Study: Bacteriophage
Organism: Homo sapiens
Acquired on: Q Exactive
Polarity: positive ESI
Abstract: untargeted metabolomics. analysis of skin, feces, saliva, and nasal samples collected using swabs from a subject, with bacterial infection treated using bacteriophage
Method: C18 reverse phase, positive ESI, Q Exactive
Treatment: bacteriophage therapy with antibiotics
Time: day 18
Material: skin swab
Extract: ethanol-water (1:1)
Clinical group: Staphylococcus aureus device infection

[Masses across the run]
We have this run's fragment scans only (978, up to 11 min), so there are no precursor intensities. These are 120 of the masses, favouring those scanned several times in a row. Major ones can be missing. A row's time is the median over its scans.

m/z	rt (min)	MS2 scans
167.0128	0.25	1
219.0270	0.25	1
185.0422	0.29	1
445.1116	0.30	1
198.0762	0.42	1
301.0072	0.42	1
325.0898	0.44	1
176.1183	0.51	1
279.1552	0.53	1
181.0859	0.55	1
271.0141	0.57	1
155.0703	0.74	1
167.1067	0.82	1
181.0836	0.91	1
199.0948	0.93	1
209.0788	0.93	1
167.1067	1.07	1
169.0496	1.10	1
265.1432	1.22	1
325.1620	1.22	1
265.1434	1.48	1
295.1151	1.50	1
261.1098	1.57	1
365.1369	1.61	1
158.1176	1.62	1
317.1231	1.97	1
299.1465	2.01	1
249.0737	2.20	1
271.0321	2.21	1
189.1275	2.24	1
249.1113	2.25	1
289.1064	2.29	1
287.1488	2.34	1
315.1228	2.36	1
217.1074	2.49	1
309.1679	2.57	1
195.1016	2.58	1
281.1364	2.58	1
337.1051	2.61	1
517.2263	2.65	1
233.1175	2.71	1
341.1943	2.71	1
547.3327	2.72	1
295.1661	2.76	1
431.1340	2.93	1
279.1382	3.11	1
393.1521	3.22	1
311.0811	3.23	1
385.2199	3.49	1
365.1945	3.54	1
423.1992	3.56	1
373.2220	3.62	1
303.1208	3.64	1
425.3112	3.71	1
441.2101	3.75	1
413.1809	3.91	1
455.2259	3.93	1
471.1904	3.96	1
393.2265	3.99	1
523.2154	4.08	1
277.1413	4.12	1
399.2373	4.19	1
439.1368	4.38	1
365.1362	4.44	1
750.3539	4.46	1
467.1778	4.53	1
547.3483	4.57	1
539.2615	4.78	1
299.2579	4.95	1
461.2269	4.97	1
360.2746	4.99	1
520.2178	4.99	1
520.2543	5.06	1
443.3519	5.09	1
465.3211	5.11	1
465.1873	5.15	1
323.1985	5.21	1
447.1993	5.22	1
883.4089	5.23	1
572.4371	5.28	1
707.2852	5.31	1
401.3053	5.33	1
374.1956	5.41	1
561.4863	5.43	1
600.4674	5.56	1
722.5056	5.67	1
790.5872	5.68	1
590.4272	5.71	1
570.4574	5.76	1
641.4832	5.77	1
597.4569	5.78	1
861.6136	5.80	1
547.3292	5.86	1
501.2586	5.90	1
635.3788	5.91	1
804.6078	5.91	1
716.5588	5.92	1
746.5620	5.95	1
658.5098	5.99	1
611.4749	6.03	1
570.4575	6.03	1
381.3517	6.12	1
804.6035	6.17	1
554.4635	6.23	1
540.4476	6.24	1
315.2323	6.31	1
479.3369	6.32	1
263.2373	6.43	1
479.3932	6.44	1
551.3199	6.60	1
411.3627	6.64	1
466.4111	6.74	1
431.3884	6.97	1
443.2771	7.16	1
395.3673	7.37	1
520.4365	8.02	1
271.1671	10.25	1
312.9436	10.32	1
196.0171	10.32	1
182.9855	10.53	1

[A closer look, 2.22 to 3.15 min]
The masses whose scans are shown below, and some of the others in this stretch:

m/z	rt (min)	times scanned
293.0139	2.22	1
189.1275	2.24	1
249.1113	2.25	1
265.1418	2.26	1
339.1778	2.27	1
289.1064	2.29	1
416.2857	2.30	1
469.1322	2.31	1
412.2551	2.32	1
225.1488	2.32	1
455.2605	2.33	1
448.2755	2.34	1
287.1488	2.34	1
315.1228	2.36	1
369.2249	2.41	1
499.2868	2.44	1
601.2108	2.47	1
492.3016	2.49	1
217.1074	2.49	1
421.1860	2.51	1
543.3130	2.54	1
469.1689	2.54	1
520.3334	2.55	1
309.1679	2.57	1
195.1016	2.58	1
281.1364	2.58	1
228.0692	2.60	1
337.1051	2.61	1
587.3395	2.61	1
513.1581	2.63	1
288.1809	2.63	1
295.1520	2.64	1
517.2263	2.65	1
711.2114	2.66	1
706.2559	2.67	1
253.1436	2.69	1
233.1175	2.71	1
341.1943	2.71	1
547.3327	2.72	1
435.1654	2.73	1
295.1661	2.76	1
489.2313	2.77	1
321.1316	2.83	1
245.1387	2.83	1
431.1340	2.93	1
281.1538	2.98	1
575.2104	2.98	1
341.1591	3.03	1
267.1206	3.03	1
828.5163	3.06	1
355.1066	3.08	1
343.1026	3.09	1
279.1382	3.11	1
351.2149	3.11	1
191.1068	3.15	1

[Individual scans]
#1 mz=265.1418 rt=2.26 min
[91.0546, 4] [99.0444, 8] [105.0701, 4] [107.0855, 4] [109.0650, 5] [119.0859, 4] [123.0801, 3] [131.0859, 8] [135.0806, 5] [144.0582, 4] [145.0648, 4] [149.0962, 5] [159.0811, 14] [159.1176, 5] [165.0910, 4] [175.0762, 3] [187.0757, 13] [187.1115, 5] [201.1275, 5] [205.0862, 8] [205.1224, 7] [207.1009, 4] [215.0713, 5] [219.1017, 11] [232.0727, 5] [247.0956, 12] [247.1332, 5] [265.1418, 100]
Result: Tentative composition C13H22NaO4+. This scan alone may not settle the call.
Assigned peaks:
265.1418 C13H22NaO4+ (precursor)
205.1224 C13H17O2+
187.1115 C13H15O+
165.0910 C10H13O2+
159.1176 C12H15+
159.0811 C11H11O+
149.0962 C10H13O+
145.0648 C10H9O+
135.0806 C9H11O+
131.0859 C10H11+
123.0801 C8H11O+ (loss of C5H11NaO3)
119.0859 C9H11+
109.0650 C7H9O+ (loss of C6H13NaO3)
107.0855 C8H11+ (loss of C5H11NaO4)
105.0701 C8H9+
99.0444 C5H7O2+ (loss of C8H15NaO2)
91.0546 C7H7+

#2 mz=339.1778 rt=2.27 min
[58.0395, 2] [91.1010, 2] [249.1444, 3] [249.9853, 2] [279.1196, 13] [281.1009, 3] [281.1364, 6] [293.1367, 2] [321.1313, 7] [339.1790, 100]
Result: Tentative composition C16H28NaO6+.
Assigned peaks:
339.1790 C16H28NaO6+ (precursor)
293.1367 C14H22NaO5+ (loss of C2H6O)
281.1364 C13H22NaO5+ (loss of C3H6O)
281.1009 C12H18NaO6+ (loss of C4H10)
279.1196 C13H20NaO5+ (loss of C3H8O)

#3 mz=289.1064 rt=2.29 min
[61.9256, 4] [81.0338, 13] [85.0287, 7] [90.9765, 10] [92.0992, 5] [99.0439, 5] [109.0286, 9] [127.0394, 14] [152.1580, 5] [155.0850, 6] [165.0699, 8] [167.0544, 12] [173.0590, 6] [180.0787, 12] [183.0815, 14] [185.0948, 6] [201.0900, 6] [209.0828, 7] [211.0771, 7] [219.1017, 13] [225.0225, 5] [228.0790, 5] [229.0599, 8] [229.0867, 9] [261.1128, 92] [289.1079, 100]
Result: Tentative composition C16H17O5+.
Assigned peaks:
289.1079 C16H17O5+ (precursor)
261.1128 C15H17O4+ (loss of CO)
229.0867 C14H13O3+ (loss of C2H4O2)
219.1017 C13H15O3+ (loss of C3H2O2)
183.0815 C13H11O+ (loss of C3H6O4)
180.0787 C10H12O3+•
173.0590 C11H9O2+ (loss of C5H8O3)
165.0699 C13H9+ (loss of C3H8O5)
155.0850 C12H11+ (loss of C4H6O5)
127.0394 C6H7O3+ (loss of C10H10O2)
109.0286 C6H5O2+ (loss of C10H12O3)
99.0439 C5H7O2+ (loss of C11H10O3)
85.0287 C4H5O2+
81.0338 C5H5O+

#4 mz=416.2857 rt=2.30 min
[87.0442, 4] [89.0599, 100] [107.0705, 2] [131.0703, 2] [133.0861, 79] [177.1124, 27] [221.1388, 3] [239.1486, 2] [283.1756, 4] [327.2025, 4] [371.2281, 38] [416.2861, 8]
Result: C18H42NO9+; most likely C18H38O9 as [M+NH4]+. No structure assigned.
Candidates for C18H38O9 [M+NH4]+, with the chance of each:
0.41 3,6,9,12,15,18,21,24-octaoxahexacosan-1-ol, CCOCCOCCOCCOCCOCCOCCOCCOCCO
0.59 none of these
Assigned peaks:
416.2861 C18H42NO9+ (precursor)
371.2281 C16H35O9+ (loss of C2H7N)
283.1756 C12H27O7+ (loss of C6H15NO2)
177.1124 C8H17O4+
133.0861 C6H13O3+
89.0599 C4H9O2+

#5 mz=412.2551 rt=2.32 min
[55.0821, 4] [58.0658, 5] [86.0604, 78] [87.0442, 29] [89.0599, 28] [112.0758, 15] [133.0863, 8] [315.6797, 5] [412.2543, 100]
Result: Ranked ion formulas (unconfirmed): C18H38NO9+, score 0.50. Assuming C18H38NO9+: assigned product ions: 133.0863 C6H13O3+, 89.0599 C4H9O2+, 87.0442 C4H7O2+. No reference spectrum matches.

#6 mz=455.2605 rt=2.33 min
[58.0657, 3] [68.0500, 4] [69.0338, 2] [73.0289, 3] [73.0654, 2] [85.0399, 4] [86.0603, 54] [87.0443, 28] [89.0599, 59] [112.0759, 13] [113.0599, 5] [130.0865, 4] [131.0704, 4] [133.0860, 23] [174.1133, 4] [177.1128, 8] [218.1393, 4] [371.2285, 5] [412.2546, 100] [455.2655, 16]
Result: Neutral losses: HNCO to 412.2546. Small ions: 133.0860 C6H13O3+, 113.0599 C6H9O2+, 112.0759 C6H10NO+, 89.0599 C4H9O2+, 87.0443 C4H7O2+, 86.0603 C4H8NO+. Possible markers: 133.0860 (polyethylene glycol unit), 89.0599 (polyethylene glycol unit). Ranked ion formulas (unconfirmed): C19H39N2O10+, score 0.27. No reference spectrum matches.

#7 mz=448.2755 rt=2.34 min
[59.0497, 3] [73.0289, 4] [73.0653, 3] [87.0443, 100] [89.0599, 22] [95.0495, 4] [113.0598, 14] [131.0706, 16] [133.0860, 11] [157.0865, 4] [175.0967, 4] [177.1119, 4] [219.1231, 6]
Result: Tentative composition C18H42NO11+.
Assigned peaks:
219.1231 C10H19O5+
175.0967 C8H15O4+
133.0860 C6H13O3+
131.0706 C6H11O3+
113.0598 C6H9O2+
89.0599 C4H9O2+
87.0443 C4H7O2+
73.0289 C3H5O2+

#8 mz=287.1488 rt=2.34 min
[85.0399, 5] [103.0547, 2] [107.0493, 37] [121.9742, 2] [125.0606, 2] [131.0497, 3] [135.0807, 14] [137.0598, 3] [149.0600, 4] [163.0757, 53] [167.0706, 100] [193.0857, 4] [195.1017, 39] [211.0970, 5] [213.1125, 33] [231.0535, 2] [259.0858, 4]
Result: Tentatively COc1cc(CCCO)cc(OC)c1OC(CO)CO (C14H22O6, [M+H]+).
Candidates for C14H22O6 [M+H]+, with the chance of each:
0.67 COc1cc(CCCO)cc(OC)c1OC(CO)CO
0.33 none of these
Assigned peaks:
213.1125 C11H17O4+ (loss of C3H6O2)
211.0970 C11H15O4+ (loss of C3H8O2)
195.1017 C11H15O3+ (loss of C3H8O3)
193.0857 C11H13O3+
167.0706 C9H11O3+ (loss of C5H12O3)
135.0807 C9H11O+ (loss of C5H12O5)
107.0493 C7H7O+ (loss of C7H16O5)

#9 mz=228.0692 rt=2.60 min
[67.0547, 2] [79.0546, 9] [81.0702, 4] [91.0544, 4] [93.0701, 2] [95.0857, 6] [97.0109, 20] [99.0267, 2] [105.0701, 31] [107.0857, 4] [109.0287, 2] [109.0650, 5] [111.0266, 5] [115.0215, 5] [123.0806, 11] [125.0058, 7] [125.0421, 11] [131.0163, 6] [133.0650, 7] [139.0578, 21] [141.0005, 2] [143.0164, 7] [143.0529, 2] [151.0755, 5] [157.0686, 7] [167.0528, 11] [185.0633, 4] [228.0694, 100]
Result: Tentative composition C10H14NO3S+.
Assigned peaks:
228.0694 C10H14NO3S+ (precursor)
185.0633 C9H13O2S+ (loss of HNCO)
167.0528 C9H11OS+ (loss of CH3NO2)
157.0686 C8H13OS+ (loss of C2HNO2)
151.0755 C9H11O2+ (loss of CH3NOS)
143.0529 C7H11OS+ (loss of C3H3NO2)
143.0164 C6H7O2S+ (loss of C4H7NO)
141.0005 C6H5O2S+ (loss of C4H9NO)
139.0578 C8H11S+ (loss of C2H3NO3)
133.0650 C9H9O+ (loss of CH5NO2S)
131.0163 C5H7O2S+ (loss of C5H7NO)
125.0421 C7H9S+ (loss of C3H5NO3)
125.0058 C6H5OS+ (loss of C4H9NO2)
123.0806 C8H11O+ (loss of C2H3NO2S)
115.0215 C5H7OS+ (loss of C5H7NO2)
111.0266 C6H7S+ (loss of C4H7NO3)
109.0650 C7H9O+ (loss of C3H5NO2S)
109.0287 C6H5O2+ (loss of C4H9NOS)
107.0857 C8H11+ (loss of C2H3NO3S)
105.0701 C8H9+ (loss of C2H5NO3S)
99.0267 C5H7S+ (loss of C5H7NO3)
97.0109 C5H5S+ (loss of C5H9NO3)
95.0857 C7H11+ (loss of C3H3NO3S)
93.0701 C7H9+ (loss of C3H5NO3S)
91.0544 C7H7+ (loss of C3H7NO3S)
81.0702 C6H9+ (loss of C4H5NO3S)
79.0546 C6H7+ (loss of C4H7NO3S)
67.0547 C5H7+ (loss of C5H7NO3S)

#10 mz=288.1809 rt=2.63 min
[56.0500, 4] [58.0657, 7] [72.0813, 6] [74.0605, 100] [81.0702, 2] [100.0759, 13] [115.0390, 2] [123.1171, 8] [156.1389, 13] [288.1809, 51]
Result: C14H26NO5+; most likely C14H25NO5 as [M+H]+. No structure assigned.
Candidates for C14H25NO5 [M+H]+, with the chance of each:
0.16 COC(=O)CCC(=O)OC1CC(C)(C)N(O)C(C)(C)C1
0.11 CC1(C)CC(OC(=O)CCCC(=O)O)CC(C)(C)N1O (in silico)
0.04 CC(CC(=O)O)C(=O)OC1CC(C)(C)N(O)C(C)(C)C1
0.69 none of these
Assigned peaks:
288.1809 C14H26NO5+ (precursor)
156.1389 C9H18NO+ (loss of C5H8O4)
123.1171 C9H15+ (loss of C5H11NO5)
100.0759 C5H10NO+ (loss of C9H16O4)
74.0605 C3H8NO+
72.0813 C4H10N+
58.0657 C3H8N+

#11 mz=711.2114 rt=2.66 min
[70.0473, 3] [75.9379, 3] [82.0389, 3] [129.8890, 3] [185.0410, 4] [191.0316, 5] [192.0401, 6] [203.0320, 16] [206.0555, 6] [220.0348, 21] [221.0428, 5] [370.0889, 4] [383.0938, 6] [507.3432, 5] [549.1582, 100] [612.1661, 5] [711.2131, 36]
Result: C30H40NaO18+; most likely C30H40O18 as [M+Na]+. No structure assigned. Class: Tannins.
Candidates for C30H40O18 [M+Na]+, with the chance of each:
0.13 COc1cc(OC2OC(COC(=O)c3cc(OC)c(OC4OC(CO)C(O)C(O)C4O)c(OC)c3)C(O)C(O)C2O)cc(OC)c1OC (in silico)
0.08 COc1cc(C(=O)OCC2OC(Oc3c(OC)cc(CO)cc3OC)C(O)C(O)C2O)cc(OC)c1OC1OC(CO)C(O)C(O)C1O (in silico)
0.79 none of these
Assigned peaks:
711.2131 C30H40NaO18+ (precursor)
549.1582 C24H30NaO13+ (loss of C6H10O5)
221.0428 C9H10NaO5+
220.0348 C9H9NaO5+•
203.0320 C9H8NaO4+
191.0316 C8H8NaO4+

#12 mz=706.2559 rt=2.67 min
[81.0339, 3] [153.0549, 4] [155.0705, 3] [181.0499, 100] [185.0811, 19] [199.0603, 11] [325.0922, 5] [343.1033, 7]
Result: Elutes with scan 11, and the two masses fit one molecule, C30H40O18, as [M+Na]+ there and [M+NH4]+ here. The ion is then C30H44NO18+.
Assigned peaks:
343.1033 C15H19O9+
325.0922 C15H17O8+
199.0603 C9H11O5+
185.0811 C9H13O4+
181.0499 C9H9O4+
153.0549 C8H9O3+

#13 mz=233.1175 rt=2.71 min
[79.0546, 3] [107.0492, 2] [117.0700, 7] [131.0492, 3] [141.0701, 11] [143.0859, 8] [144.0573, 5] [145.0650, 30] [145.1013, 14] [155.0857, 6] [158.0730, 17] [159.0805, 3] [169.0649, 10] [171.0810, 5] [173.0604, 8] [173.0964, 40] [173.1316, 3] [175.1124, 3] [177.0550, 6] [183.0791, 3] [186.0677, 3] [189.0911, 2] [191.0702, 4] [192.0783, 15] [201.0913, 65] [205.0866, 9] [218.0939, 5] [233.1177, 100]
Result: The ion is C14H17O3+.
Assigned peaks:
233.1177 C14H17O3+ (precursor)
205.0866 C12H13O3+ (loss of C2H4)
201.0913 C13H13O2+ (loss of CH4O)
192.0783 C11H12O3+•
191.0702 C11H11O3+ (loss of C3H6)
177.0550 C10H9O3+ (loss of C4H8)
173.0964 C12H13O+ (loss of C2H4O2)
173.0604 C11H9O2+ (loss of C3H8O)
171.0810 C12H11O+ (loss of C2H6O2)
169.0649 C12H9O+
159.0805 C11H11O+ (loss of C3H6O2)
158.0730 C11H10O+•
155.0857 C12H11+ (loss of C2H6O3)
145.1013 C11H13+ (loss of C3H4O3)
145.0650 C10H9O+ (loss of C4H8O2)
143.0859 C11H11+ (loss of C3H6O3)
141.0701 C11H9+ (loss of C3H8O3)
131.0492 C9H7O+ (loss of C5H10O2)
117.0700 C9H9+ (loss of C5H8O3)
79.0546 C6H7+ (loss of C8H10O3)

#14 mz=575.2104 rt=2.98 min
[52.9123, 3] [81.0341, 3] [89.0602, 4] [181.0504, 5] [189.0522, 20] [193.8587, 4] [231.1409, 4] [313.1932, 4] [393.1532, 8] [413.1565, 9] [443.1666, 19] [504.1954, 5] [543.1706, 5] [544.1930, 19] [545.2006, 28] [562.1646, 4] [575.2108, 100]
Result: C27H36NaO12+; most likely C27H36O12 as [M+Na]+. No structure assigned.
Candidates for C27H36O12 [M+Na]+, with the chance of each:
0.17 Lyoniside, COc1cc(C2c3c(cc(OC)c(O)c3OC)CC(CO)C2COC2OCC(O)C(O)C2O)cc(OC)c1O
0.05 Prupaside, COc1cc(CC2COC(c3cc(OC)c(O)c(OC)c3)C2COC2OCC(O)C(O)C2O)cc(OC)c1O
0.04 COc1cc(C2c3c(cc(OC)c(OC4OCC(O)C(O)C4O)c3OC)CC(CO)C2CO)cc(OC)c1O
0.74 none of these
Assigned peaks:
575.2108 C27H36NaO12+ (precursor)
545.2006 C26H34NaO11+ (loss of CH2O)
544.1930 C26H33NaO11+•
504.1954 C24H33NaO10+•
443.1666 C22H28NaO8+ (loss of C5H8O4)
413.1565 C21H26NaO7+ (loss of C6H10O5)
393.1532 C18H26NaO8+ (loss of C9H10O4)
189.0522 C9H10NaO3+
181.0504 C9H9O4+
89.0602 C4H9O2+
81.0341 C5H5O+

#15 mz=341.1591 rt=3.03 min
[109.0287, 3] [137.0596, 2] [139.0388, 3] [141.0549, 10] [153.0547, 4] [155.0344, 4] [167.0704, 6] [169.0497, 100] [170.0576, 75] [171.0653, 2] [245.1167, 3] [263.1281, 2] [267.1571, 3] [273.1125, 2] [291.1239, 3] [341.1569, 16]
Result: Tentative composition C17H25O7+. This ion alone may not settle the call.
Assigned peaks:
341.1569 C17H25O7+ (precursor)
170.0576 C8H10O4+•
169.0497 C8H9O4+ (loss of C9H16O3)
167.0704 C9H11O3+ (loss of C8H14O4)
155.0344 C7H7O4+ (loss of C10H18O3)
141.0549 C7H9O3+

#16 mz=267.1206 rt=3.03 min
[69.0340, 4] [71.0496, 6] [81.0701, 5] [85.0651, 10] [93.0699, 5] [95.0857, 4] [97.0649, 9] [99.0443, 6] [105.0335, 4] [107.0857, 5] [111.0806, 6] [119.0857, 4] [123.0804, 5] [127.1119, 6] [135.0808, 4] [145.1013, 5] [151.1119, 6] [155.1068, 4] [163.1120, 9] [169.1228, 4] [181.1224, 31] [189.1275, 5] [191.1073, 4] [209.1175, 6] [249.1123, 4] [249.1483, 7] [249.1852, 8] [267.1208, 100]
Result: C12H20NaO5+; most likely C12H20O5 as [M+Na]+. No structure assigned. This scan alone may not settle the call.
Assigned peaks:
267.1208 C12H20NaO5+ (precursor)
209.1175 C12H17O3+
191.1073 C12H15O2+
181.1224 C11H17O2+ (loss of CH3NaO3)
169.1228 C10H17O2+ (loss of C2H3NaO3)
163.1120 C11H15O+
155.1068 C9H15O2+ (loss of C3H5NaO3)
151.1119 C10H15O+ (loss of C2H5NaO4)
145.1013 C11H13+
135.0808 C9H11O+
127.1119 C8H15O+ (loss of C4H5NaO4)
123.0804 C8H11O+ (loss of C4H9NaO4)
119.0857 C9H11+
111.0806 C7H11O+ (loss of C5H9NaO4)
107.0857 C8H11+ (loss of C4H9NaO5)
105.0335 C7H5O+
99.0443 C5H7O2+ (loss of C7H13NaO3)
97.0649 C6H9O+ (loss of C6H11NaO4)
95.0857 C7H11+ (loss of C5H9NaO5)
93.0699 C7H9+ (loss of C5H11NaO5)
85.0651 C5H9O+ (loss of C7H11NaO4)
81.0701 C6H9+ (loss of C6H11NaO5)
71.0496 C4H7O+ (loss of C8H13NaO4)
69.0340 C4H5O+ (loss of C8H15NaO4)

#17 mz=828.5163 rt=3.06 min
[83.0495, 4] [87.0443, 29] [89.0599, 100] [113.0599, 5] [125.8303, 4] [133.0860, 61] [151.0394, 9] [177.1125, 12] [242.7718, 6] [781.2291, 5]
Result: Tentatively OCCOCCOCCOCCOCCOCCOCCOCCOCCOCCOCCOCCOCCOCCOCCOCCOCCOCCO (C36H74O19, [M+NH4]+).
Candidates for C36H74O19 [M+NH4]+, with the chance of each:
0.69 OCCOCCOCCOCCOCCOCCOCCOCCOCCOCCOCCOCCOCCOCCOCCOCCOCCOCCO
0.31 none of these
Assigned peaks:
177.1125 C8H17O4+
151.0394 C8H7O3+
133.0860 C6H13O3+
113.0599 C6H9O2+
89.0599 C4H9O2+
87.0443 C4H7O2+
83.0495 C5H7O+

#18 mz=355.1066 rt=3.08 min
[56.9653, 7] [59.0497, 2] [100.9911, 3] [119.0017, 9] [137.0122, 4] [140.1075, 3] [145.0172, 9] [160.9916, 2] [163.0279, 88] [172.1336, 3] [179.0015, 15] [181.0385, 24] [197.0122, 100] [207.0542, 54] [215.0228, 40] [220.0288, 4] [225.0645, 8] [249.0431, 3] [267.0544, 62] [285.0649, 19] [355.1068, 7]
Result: Reads as metal adduct ion.

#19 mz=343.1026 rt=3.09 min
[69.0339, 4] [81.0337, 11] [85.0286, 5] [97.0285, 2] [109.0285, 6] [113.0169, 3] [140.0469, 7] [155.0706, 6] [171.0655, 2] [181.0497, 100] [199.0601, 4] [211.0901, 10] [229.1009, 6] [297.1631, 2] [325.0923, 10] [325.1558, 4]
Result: Tentatively COc1cc(C(=O)OCC2OC(O)C(O)C(O)C2O)cc(OC)c1O or a related isomer (C15H20O10, [M+H-H2O]+).
Assigned peaks:
325.0923 C15H17O8+ (loss of H2O)
181.0497 C9H9O4+ (loss of C6H10O5)
155.0706 C8H11O3+ (loss of C7H8O6)
109.0285 C6H5O2+
85.0286 C4H5O2+
81.0337 C5H5O+

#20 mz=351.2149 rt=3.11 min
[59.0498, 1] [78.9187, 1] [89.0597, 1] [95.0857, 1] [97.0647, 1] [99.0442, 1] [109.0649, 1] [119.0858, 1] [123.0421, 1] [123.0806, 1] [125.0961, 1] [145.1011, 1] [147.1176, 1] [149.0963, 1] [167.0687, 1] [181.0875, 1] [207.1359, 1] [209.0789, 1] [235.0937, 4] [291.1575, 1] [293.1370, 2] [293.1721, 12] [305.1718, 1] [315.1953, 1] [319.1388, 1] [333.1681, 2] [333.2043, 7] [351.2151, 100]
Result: C18H32NaO5+; most likely C18H32O5 as [M+Na]+. No structure assigned.
Assigned peaks:
351.2151 C18H32NaO5+ (precursor)
333.2043 C18H30NaO4+ (loss of H2O)
305.1718 C16H26NaO4+ (loss of C2H6O)
293.1721 C15H26NaO4+ (loss of C3H6O)
293.1370 C14H22NaO5+ (loss of C4H10)
291.1575 C15H24NaO4+ (loss of C3H8O)
235.0937 C11H16NaO4+ (loss of C7H16O)
209.0789 C9H14NaO4+ (loss of C9H18O)
207.1359 C11H20NaO2+ (loss of C7H12O3)
167.0687 C7H12NaO3+ (loss of C11H20O2)
149.0963 C10H13O+
147.1176 C11H15+
145.1011 C11H13+
125.0961 C8H13O+
123.0806 C8H11O+
123.0421 C5H8NaO2+
119.0858 C9H11+
109.0649 C7H9O+
99.0442 C5H7O2+
97.0647 C6H9O+
95.0857 C7H11+
59.0498 C3H7O+

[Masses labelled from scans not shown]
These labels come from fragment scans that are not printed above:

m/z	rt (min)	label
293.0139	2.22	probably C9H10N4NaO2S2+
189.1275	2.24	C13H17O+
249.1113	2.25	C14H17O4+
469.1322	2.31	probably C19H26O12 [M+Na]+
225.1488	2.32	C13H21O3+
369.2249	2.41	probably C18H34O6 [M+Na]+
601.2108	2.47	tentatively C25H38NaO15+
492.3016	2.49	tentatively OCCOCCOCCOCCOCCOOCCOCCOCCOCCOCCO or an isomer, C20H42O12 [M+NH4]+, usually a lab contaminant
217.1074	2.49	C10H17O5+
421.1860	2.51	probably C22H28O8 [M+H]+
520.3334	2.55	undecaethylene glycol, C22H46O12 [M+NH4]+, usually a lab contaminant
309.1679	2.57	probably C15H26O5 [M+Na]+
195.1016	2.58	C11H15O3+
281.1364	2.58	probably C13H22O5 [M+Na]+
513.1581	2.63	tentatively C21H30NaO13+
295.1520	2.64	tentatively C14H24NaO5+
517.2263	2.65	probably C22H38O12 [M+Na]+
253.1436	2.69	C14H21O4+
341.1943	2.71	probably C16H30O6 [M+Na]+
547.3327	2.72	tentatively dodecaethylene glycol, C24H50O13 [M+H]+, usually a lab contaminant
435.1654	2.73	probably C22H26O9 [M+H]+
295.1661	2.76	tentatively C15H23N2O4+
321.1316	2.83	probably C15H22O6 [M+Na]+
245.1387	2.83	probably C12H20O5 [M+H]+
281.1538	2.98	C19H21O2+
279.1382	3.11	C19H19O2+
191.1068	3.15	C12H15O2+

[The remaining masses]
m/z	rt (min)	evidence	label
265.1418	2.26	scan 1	tentatively C13H22NaO4+
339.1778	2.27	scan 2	tentatively C16H28NaO6+
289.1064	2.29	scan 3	tentatively C16H17O5+
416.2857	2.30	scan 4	probably C18H38O9 [M+NH4]+, in a PEG-type series, so probably a contaminant
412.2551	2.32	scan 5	unknown
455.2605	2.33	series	probably an ethoxylated polymer, in a series with steps of C2H4O
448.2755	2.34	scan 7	tentatively C18H42NO11+, in a PEG-type series, so probably a contaminant
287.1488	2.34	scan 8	tentatively COc1cc(CCCO)cc(OC)c1OC(CO)CO, C14H22O6 [M+H]+
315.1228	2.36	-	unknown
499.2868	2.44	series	probably an ethoxylated polymer, in a series with steps of C2H4O
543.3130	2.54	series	probably an ethoxylated polymer, in a series with steps of C2H4O
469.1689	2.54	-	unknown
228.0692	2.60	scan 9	tentatively C10H14NO3S+
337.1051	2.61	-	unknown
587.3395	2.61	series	probably an ethoxylated polymer, in a series with steps of C2H4O
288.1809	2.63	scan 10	probably C14H25NO5 [M+H]+
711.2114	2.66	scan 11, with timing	probably [M+Na]+ of the molecule that gives 706.2559 (C30H40O18)
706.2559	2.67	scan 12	probably C30H40O18 [M+NH4]+
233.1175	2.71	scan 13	C14H17O3+
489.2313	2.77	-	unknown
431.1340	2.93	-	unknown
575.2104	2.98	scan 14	probably C27H36O12 [M+Na]+
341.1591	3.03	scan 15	tentatively C17H25O7+
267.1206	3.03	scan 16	probably C12H20O5 [M+Na]+
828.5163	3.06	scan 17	tentatively OCCOCCOCCOCCOCCOCCOCCOCCOCCOCCOCCOCCOCCOCCOCCOCCOCCOCCO, C36H74O19 [M+NH4]+, usually a lab contaminant
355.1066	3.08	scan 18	probably a metal adduct ion
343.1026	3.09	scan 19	tentatively COc1cc(C(=O)OCC2OC(O)C(O)C(O)C2O)cc(OC)c1O or an isomer, C15H20O10 [M+H-H2O]+
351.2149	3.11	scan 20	probably C18H32O5 [M+Na]+

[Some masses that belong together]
- At 2.67 min, 2 masses probably come from one molecule, C30H40O18: 706.2559 [M+NH4]+ and 711.2114 [M+Na]+.